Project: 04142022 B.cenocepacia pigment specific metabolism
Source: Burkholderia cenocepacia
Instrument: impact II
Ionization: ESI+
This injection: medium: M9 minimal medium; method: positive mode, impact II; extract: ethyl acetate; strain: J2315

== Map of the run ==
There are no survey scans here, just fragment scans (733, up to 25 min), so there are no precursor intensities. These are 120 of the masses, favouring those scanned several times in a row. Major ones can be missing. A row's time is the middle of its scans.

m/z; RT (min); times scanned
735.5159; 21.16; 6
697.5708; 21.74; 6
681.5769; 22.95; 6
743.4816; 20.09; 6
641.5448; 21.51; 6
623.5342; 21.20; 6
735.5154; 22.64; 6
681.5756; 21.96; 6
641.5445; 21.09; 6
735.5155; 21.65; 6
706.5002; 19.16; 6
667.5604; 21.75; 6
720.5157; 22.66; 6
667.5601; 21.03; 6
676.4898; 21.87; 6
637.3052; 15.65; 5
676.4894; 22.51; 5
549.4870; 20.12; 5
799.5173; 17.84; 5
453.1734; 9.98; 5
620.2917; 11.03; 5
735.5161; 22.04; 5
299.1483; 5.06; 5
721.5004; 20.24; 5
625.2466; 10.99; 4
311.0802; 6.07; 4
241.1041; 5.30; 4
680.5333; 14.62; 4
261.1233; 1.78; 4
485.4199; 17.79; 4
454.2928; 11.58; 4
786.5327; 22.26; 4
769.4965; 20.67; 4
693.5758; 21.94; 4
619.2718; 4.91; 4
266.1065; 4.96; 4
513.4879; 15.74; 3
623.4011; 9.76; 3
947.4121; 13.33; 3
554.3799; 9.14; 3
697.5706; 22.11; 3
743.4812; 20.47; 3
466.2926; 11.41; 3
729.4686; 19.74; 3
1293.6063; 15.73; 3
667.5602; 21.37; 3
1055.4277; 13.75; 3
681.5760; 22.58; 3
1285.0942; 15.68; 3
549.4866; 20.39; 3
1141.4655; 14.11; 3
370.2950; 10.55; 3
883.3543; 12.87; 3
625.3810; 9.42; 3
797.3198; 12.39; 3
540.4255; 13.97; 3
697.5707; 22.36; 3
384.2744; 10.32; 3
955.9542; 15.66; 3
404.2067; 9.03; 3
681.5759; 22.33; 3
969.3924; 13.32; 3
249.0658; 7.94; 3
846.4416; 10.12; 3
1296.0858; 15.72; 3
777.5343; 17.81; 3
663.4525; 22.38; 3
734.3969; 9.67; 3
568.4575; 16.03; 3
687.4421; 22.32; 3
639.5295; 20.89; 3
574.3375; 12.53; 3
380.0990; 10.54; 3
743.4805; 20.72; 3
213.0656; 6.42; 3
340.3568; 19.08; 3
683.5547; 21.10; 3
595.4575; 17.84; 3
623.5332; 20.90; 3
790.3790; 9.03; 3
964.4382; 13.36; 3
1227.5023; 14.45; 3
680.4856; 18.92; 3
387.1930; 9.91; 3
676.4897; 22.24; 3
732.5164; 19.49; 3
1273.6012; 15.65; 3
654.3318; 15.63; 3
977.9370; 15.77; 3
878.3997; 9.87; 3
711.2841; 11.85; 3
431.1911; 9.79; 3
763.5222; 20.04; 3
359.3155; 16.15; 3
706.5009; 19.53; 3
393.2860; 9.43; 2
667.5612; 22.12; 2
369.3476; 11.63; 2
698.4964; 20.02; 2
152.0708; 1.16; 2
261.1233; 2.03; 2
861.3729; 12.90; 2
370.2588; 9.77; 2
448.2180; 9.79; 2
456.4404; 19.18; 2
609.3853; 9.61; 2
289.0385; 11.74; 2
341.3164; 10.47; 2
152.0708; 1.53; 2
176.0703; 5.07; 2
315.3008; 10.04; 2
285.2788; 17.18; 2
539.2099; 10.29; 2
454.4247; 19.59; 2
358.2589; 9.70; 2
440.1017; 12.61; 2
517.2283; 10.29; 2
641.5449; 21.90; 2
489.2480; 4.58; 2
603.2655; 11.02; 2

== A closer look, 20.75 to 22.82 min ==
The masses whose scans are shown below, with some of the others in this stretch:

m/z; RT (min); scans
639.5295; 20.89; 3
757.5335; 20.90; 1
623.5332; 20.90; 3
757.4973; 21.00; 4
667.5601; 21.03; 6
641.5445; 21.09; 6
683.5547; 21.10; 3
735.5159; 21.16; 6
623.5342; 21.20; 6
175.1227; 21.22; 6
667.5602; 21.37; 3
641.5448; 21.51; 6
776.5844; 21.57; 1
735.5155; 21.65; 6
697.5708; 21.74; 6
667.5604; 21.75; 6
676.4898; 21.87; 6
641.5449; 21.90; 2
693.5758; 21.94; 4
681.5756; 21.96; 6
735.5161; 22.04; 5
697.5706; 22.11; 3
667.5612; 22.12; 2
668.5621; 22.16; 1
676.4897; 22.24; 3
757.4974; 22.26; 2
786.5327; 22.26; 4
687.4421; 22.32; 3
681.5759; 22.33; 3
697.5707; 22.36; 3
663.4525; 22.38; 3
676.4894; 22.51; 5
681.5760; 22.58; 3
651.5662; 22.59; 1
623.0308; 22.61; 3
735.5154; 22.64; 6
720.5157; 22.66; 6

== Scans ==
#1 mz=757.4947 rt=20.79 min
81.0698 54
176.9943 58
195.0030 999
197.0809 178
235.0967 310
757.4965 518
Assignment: Tentative composition C39H75NaO10P+. A better scan would help confirm this. (p = 0.73).
Fragment ions: 81.0698: C6H9+; 195.0030: C3H9NaO6P+; 197.0809: C10H13O4+; 235.0967: C13H15O4+; 757.4965: C39H75NaO10P+ (precursor)

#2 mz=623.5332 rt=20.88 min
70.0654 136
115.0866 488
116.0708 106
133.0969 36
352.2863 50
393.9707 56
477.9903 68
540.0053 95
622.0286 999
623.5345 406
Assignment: Likely formula C37H70N2O5 ([M+H]+, ion C37H71N2O5+).

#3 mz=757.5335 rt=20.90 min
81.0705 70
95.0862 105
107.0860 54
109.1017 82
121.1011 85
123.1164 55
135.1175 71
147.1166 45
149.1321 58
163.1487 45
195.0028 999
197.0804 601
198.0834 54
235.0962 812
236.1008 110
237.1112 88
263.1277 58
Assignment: Fragments with one fitting formula: 135.1175 C10H15+, 123.1164 C9H15+, 121.1011 C9H13+, 109.1017 C8H13+, 107.0860 C8H11+, 95.0862 C7H11+, 81.0705 C6H9+.

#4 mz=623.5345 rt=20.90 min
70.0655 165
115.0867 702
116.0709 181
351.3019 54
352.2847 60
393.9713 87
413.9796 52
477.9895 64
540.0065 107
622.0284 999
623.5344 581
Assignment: Likely formula C37H70N2O5 ([M+H]+, ion C37H71N2O5+).

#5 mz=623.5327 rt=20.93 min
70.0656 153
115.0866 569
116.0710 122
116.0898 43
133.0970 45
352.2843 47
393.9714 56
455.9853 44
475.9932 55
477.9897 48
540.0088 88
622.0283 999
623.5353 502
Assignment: Fragments with one fitting formula: 116.0710 C5H10NO2+, 115.0866 C5H11N2O+, 70.0656 C4H8N+.

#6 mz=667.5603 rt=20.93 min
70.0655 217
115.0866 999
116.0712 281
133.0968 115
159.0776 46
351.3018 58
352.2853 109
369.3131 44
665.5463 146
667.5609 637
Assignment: Likely formula C39H74N2O6 ([M+H]+, ion C39H75N2O6+). (p = 0.86).
Fragment ions: 70.0655: C4H8N+; 115.0866: C5H11N2O+; 116.0712: C5H10NO2+; 133.0968: C5H13N2O2+; 159.0776: C6H11N2O3+; 351.3018: C21H39N2O2+; 352.2853: C21H38NO3+; 369.3131: C21H41N2O3+; 667.5609: C39H75N2O6+ (precursor)
Candidates for C39H74N2O6 [M+H]+, with the chance of each: CCCCCCC=CCCCCCCCC(O)CC(=O)OC(CCCCCCCCCCCCC)CC(=O)NC(CCCN)C(=O)O (in silico), p=11%; not listed, p=89%

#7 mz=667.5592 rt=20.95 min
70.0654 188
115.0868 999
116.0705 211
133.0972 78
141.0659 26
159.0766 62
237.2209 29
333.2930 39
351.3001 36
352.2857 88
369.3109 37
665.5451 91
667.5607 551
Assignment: Likely formula C39H74N2O6 ([M+H]+, ion C39H75N2O6+). (p = 0.87). Likely class: Carboxylic acids and derivatives.
Fragment ions: 70.0654: C4H8N+; 115.0868: C5H11N2O+; 116.0705: C5H10NO2+; 133.0972: C5H13N2O2+; 159.0766: C6H11N2O3+; 352.2857: C21H38NO3+; 667.5607: C39H75N2O6+ (precursor)
Candidates for C39H74N2O6 [M+H]+, with the chance of each: CCCCCCC=CCCCCCCCC(O)CC(=O)OC(CCCCCCCCCCCCC)CC(=O)NC(CCCN)C(=O)O (in silico), p=11%; not listed, p=89%

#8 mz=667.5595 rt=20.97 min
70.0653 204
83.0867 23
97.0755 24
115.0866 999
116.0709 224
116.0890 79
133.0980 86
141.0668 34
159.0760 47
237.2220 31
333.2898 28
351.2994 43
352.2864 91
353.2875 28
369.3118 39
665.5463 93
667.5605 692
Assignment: Likely formula C39H74N2O6 ([M+H]+, ion C39H75N2O6+). (p = 0.88).
Fragment ions: 70.0653: C4H8N+; 115.0866: C5H11N2O+; 116.0709: C5H10NO2+; 133.0980: C5H13N2O2+; 159.0760: C6H11N2O3+; 352.2864: C21H38NO3+; 667.5605: C39H75N2O6+ (precursor)
Candidates for C39H74N2O6 [M+H]+, with the chance of each: CCCCCCC=CCCCCCCCC(O)CC(=O)OC(CCCCCCCCCCCCC)CC(=O)NC(CCCN)C(=O)O (in silico), p=11%; not listed, p=89%

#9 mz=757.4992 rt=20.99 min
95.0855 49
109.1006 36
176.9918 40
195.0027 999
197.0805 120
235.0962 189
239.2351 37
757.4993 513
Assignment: Likely formula C39H75O10P ([M+Na]+, ion C39H75NaO10P+). A better scan would help confirm this. (p = 0.91).
Fragment ions: 95.0855: C7H11+; 195.0027: C3H9NaO6P+; 197.0805: C10H13O4+; 235.0962: C13H15O4+; 757.4993: C39H75NaO10P+ (precursor)

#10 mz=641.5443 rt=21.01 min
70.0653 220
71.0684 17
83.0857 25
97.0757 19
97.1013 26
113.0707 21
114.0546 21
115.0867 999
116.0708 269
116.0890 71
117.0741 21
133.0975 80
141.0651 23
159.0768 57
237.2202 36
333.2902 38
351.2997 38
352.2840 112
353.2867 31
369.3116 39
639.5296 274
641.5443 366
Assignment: Likely formula C37H72N2O6 ([M+H]+, ion C37H73N2O6+). (p = 0.82).
Fragment ions: 70.0653: C4H8N+; 115.0867: C5H11N2O+; 116.0708: C5H10NO2+; 133.0975: C5H13N2O2+; 159.0768: C6H11N2O3+; 352.2840: C21H38NO3+; 641.5443: C37H73N2O6+ (precursor)

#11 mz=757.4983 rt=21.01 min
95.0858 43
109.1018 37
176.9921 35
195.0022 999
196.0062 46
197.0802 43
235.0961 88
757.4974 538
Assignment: Tentative composition C39H75NaO10P+. A better scan would help confirm this.

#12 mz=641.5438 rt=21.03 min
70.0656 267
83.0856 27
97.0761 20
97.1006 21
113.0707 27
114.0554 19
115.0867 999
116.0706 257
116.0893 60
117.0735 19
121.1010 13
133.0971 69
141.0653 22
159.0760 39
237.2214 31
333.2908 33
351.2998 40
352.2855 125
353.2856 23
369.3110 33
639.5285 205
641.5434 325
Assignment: Likely formula C37H72N2O6 ([M+H]+, ion C37H73N2O6+). (p = 0.83).
Fragment ions: 70.0656: C4H8N+; 115.0867: C5H11N2O+; 116.0706: C5H10NO2+; 133.0971: C5H13N2O2+; 352.2855: C21H38NO3+; 641.5434: C37H73N2O6+ (precursor)

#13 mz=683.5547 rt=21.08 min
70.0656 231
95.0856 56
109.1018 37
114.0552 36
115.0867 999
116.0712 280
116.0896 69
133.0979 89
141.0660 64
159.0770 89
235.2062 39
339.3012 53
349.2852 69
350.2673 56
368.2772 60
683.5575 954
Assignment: Likely formula C39H74N2O7 ([M+H]+, ion C39H75N2O7+). (p = 0.90).
Fragment ions: 70.0656: C4H8N+; 95.0856: C7H11+; 115.0867: C5H11N2O+; 116.0712: C5H10NO2+; 133.0979: C5H13N2O2+; 141.0660: C6H9N2O2+; 159.0770: C6H11N2O3+; 339.3012: C20H39N2O2+; 349.2852: C21H37N2O2+; 683.5575: C39H75N2O7+ (precursor)

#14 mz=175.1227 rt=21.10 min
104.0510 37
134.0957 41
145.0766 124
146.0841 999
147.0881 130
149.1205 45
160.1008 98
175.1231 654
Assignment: Likely formula C11H14N2 ([M+H]+, ion C11H15N2+). (p = 0.89).
Fragment ions: 145.0766: C9H9N2+ loss of C2H6; 146.0841: C9H10N2+•; 175.1231: C11H15N2+ (precursor)
Candidates, with the chance of each: 6-methyl-2-propyl-1H-benzimidazole, CCCc1nc2ccc(C)cc2[nH]1 as [M+H]+, p=18%; 1-ethyl-2,3-dimethylbenzimidazol-3-ium, CCn1c(C)[n+](C)c2ccccc21 as [M]+, p=3%; not listed, p=79%

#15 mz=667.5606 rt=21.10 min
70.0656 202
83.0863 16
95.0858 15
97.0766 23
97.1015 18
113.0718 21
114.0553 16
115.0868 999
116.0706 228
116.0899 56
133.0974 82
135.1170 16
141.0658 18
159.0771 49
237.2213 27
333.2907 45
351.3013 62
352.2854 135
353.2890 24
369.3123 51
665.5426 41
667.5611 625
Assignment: Likely formula C39H74N2O6 ([M+H]+, ion C39H75N2O6+). (p = 0.88).
Fragment ions: 70.0656: C4H8N+; 115.0868: C5H11N2O+; 116.0706: C5H10NO2+; 133.0974: C5H13N2O2+; 159.0771: C6H11N2O3+; 333.2907: C21H37N2O+; 351.3013: C21H39N2O2+; 352.2854: C21H38NO3+; 369.3123: C21H41N2O3+; 667.5611: C39H75N2O6+ (precursor)
Candidates for C39H74N2O6 [M+H]+, with the chance of each: CCCCCCC=CCCCCCCCC(O)CC(=O)OC(CCCCCCCCCCCCC)CC(=O)NC(CCCN)C(=O)O (in silico), p=11%; not listed, p=89%

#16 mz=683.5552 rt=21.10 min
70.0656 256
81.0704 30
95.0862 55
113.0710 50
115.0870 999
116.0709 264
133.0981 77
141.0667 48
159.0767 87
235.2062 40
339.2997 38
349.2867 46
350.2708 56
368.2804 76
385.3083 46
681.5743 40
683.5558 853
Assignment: Likely formula C39H74N2O7 ([M+H]+, ion C39H75N2O7+). (p = 0.90).
Fragment ions: 70.0656: C4H8N+; 95.0862: C7H11+; 113.0710: C5H9N2O+; 115.0870: C5H11N2O+; 116.0709: C5H10NO2+; 133.0981: C5H13N2O2+; 141.0667: C6H9N2O2+; 159.0767: C6H11N2O3+; 235.2062: C16H27O+; 349.2867: C21H37N2O2+; 350.2708: C21H36NO3+; 368.2804: C21H38NO4+; 385.3083: C21H41N2O4+; 683.5558: C39H75N2O7+ (precursor)

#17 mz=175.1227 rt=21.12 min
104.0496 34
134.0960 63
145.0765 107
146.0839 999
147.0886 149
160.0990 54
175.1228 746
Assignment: Likely formula C11H14N2 ([M+H]+, ion C11H15N2+). (p = 0.89).
Fragment ions: 134.0960: C9H12N+ loss of C2H3N; 145.0765: C9H9N2+ loss of C2H6; 146.0839: C9H10N2+•; 175.1228: C11H15N2+ (precursor)
Candidates, with the chance of each: 6-methyl-2-propyl-1H-benzimidazole, CCCc1nc2ccc(C)cc2[nH]1 as [M+H]+, p=18%; 1-ethyl-2,3-dimethylbenzimidazol-3-ium, CCn1c(C)[n+](C)c2ccccc21 as [M]+, p=3%; not listed, p=79%

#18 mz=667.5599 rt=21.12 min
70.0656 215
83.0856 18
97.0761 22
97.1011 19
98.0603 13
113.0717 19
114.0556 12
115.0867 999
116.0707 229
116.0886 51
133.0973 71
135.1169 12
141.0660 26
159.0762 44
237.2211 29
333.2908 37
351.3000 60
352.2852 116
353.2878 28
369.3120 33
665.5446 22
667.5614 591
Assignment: Likely formula C39H74N2O6 ([M+H]+, ion C39H75N2O6+). (p = 0.88). Likely class: Carboxylic acids and derivatives.
Fragment ions: 70.0656: C4H8N+; 115.0867: C5H11N2O+; 116.0707: C5H10NO2+; 133.0973: C5H13N2O2+; 159.0762: C6H11N2O3+; 351.3000: C21H39N2O2+; 352.2852: C21H38NO3+; 667.5614: C39H75N2O6+ (precursor)
Candidates for C39H74N2O6 [M+H]+, with the chance of each: CCCCCCC=CCCCCCCCC(O)CC(=O)OC(CCCCCCCCCCCCC)CC(=O)NC(CCCN)C(=O)O (in silico), p=11%; not listed, p=89%

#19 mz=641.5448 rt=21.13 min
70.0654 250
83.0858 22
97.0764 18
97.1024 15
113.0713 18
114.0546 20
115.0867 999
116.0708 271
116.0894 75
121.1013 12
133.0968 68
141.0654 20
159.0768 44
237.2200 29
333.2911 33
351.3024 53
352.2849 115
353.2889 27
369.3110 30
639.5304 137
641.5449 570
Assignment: Likely formula C37H72N2O6 ([M+H]+, ion C37H73N2O6+). (p = 0.83).
Fragment ions: 70.0654: C4H8N+; 115.0867: C5H11N2O+; 116.0708: C5H10NO2+; 133.0968: C5H13N2O2+; 159.0768: C6H11N2O3+; 351.3024: C21H39N2O2+; 352.2849: C21H38NO3+; 641.5449: C37H73N2O6+ (precursor)

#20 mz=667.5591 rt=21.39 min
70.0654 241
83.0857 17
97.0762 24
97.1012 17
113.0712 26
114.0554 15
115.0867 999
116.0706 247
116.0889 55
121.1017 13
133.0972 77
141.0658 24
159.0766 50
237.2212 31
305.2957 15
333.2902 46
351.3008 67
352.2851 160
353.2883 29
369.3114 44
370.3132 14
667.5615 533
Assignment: Likely formula C39H74N2O6 ([M+H]+, ion C39H75N2O6+). (p = 0.88).
Fragment ions: 70.0654: C4H8N+; 115.0867: C5H11N2O+; 116.0706: C5H10NO2+; 133.0972: C5H13N2O2+; 159.0766: C6H11N2O3+; 333.2902: C21H37N2O+; 351.3008: C21H39N2O2+; 352.2851: C21H38NO3+; 369.3114: C21H41N2O3+; 667.5615: C39H75N2O6+ (precursor)
Candidates for C39H74N2O6 [M+H]+, with the chance of each: CCCCCCC=CCCCCCCCC(O)CC(=O)OC(CCCCCCCCCCCCC)CC(=O)NC(CCCN)C(=O)O (in silico), p=11%; not listed, p=89%

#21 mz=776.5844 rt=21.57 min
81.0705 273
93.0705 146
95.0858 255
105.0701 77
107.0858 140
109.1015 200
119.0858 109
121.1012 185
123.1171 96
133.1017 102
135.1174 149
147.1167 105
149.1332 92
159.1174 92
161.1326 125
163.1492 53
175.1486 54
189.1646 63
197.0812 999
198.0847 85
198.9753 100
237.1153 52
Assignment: Fragments with one fitting formula: 163.1492 C12H19+, 161.1326 C12H17+, 159.1174 C12H15+, 149.1332 C11H17+, 147.1167 C11H15+, 135.1174 C10H15+, 133.1017 C10H13+, 123.1171 C9H15+, 121.1012 C9H13+, 119.0858 C9H11+, 109.1015 C8H13+, 107.0858 C8H11+, 105.0701 C8H9+, 95.0858 C7H11+, 93.0705 C7H9+, 81.0705 C6H9+.

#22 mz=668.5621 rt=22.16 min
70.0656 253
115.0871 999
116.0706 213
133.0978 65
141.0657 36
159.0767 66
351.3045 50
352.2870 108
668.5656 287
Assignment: Tentative composition C39H75N2O6+. The selected precursor is its M+1 isotope peak. (p = 0.76)

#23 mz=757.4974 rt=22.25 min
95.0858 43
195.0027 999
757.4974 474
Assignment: Likely formula C39H75O10P ([M+Na]+, ion C39H75NaO10P+). (p = 0.90).
Fragment ions: 95.0858: C7H11+; 195.0027: C3H9NaO6P+; 757.4974: C39H75NaO10P+ (precursor)

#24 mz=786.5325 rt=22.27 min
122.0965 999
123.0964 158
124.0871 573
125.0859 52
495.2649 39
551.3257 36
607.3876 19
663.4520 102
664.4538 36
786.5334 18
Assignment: Fragments with one fitting formula: 124.0871 C6H10N3+, 122.0965 C8H12N+.

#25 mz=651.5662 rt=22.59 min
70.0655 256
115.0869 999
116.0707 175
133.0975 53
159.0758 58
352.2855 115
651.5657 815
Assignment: Tentatively CCCCCCCCC=CCCCCCCCCCCCC(=O)OC(CCCCC)CCCCCC(=O)NC(CCCN)C(=O)O or a related isomer (C39H74N2O5, [M+H]+). (p = 0.53).
Fragment ions: 70.0655: C4H8N+; 115.0869: C5H11N2O+; 116.0707: C5H10NO2+; 133.0975: C5H13N2O2+; 352.2855: C21H38NO3+; 651.5657: C39H75N2O5+ (precursor)

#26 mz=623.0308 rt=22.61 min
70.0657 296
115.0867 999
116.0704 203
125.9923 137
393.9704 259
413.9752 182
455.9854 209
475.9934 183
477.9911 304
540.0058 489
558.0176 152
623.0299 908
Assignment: Fragments with one fitting formula: 116.0704 C5H10NO2+, 115.0867 C5H11N2O+, 70.0657 C4H8N+.

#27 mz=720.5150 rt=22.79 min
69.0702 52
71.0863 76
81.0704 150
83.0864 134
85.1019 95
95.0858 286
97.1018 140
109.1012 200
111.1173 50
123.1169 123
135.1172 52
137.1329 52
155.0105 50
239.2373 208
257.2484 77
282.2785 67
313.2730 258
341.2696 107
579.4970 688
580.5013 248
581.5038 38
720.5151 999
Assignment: Tentative composition C38H75NO9P+. (p = 0.57).
Fragment ions: 69.0702: C5H9+; 71.0863: C5H11+; 81.0704: C6H9+; 83.0864: C6H11+; 85.1019: C6H13+; 95.0858: C7H11+; 97.1018: C7H13+; 109.1012: C8H13+; 111.1173: C8H15+; 123.1169: C9H15+; 135.1172: C10H15+; 137.1329: C10H17+; 155.0105: C3H8O5P+; 239.2373: C16H31O+; 257.2484: C16H33O2+; 341.2696: C20H37O4+; 720.5151: C38H75NO9P+ (precursor)

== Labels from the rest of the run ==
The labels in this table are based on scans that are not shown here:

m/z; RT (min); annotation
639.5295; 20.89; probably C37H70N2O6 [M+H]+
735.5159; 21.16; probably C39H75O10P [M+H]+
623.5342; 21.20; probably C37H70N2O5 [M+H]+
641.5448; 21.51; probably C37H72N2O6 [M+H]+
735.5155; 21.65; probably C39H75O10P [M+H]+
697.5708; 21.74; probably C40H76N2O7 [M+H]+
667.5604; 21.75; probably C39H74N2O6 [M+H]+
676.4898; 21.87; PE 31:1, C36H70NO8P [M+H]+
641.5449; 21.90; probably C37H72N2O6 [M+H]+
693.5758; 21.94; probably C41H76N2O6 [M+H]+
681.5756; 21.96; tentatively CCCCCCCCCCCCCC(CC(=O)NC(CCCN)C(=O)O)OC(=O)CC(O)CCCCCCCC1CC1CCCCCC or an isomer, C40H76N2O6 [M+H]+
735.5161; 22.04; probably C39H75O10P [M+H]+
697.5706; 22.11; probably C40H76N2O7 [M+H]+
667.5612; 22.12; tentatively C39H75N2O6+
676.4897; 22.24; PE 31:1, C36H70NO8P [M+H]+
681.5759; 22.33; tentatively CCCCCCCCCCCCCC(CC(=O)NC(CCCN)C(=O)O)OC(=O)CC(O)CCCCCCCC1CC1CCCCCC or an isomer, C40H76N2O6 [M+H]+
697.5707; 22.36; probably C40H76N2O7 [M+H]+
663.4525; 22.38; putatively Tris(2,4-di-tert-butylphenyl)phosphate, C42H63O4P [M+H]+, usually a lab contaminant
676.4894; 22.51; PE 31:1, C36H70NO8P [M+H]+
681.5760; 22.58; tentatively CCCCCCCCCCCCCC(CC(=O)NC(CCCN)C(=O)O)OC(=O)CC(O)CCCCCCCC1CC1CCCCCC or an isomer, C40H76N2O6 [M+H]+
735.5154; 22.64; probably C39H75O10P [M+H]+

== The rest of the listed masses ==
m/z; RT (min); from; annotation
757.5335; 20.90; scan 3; unlabelled
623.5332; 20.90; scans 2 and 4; probably C37H70N2O5 [M+H]+
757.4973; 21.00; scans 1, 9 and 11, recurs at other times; probably C39H75O10P [M+Na]+ (perhaps background, or a peak's tail)
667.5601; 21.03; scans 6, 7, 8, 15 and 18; probably C39H74N2O6 [M+H]+
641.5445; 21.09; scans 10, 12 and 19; probably C37H72N2O6 [M+H]+
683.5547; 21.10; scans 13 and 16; probably C39H74N2O7 [M+H]+
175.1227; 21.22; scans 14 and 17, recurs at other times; probably C11H14N2 [M+H]+ (perhaps background, or a peak's tail)
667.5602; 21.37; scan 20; probably C39H74N2O6 [M+H]+
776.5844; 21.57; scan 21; unlabelled
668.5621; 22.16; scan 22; perhaps an isotope peak of C39H75N2O6+
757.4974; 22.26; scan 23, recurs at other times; probably C39H75O10P [M+Na]+ (perhaps background, or a peak's tail)
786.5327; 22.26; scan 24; unlabelled
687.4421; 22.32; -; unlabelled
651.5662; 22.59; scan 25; tentatively CCCCCCCCC=CCCCCCCCCCCCC(=O)OC(CCCCC)CCCCCC(=O)NC(CCCN)C(=O)O or an isomer, C39H74N2O5 [M+H]+
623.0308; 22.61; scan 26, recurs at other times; unlabelled (perhaps background, or a peak's tail)
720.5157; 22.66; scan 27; tentatively C38H75NO9P+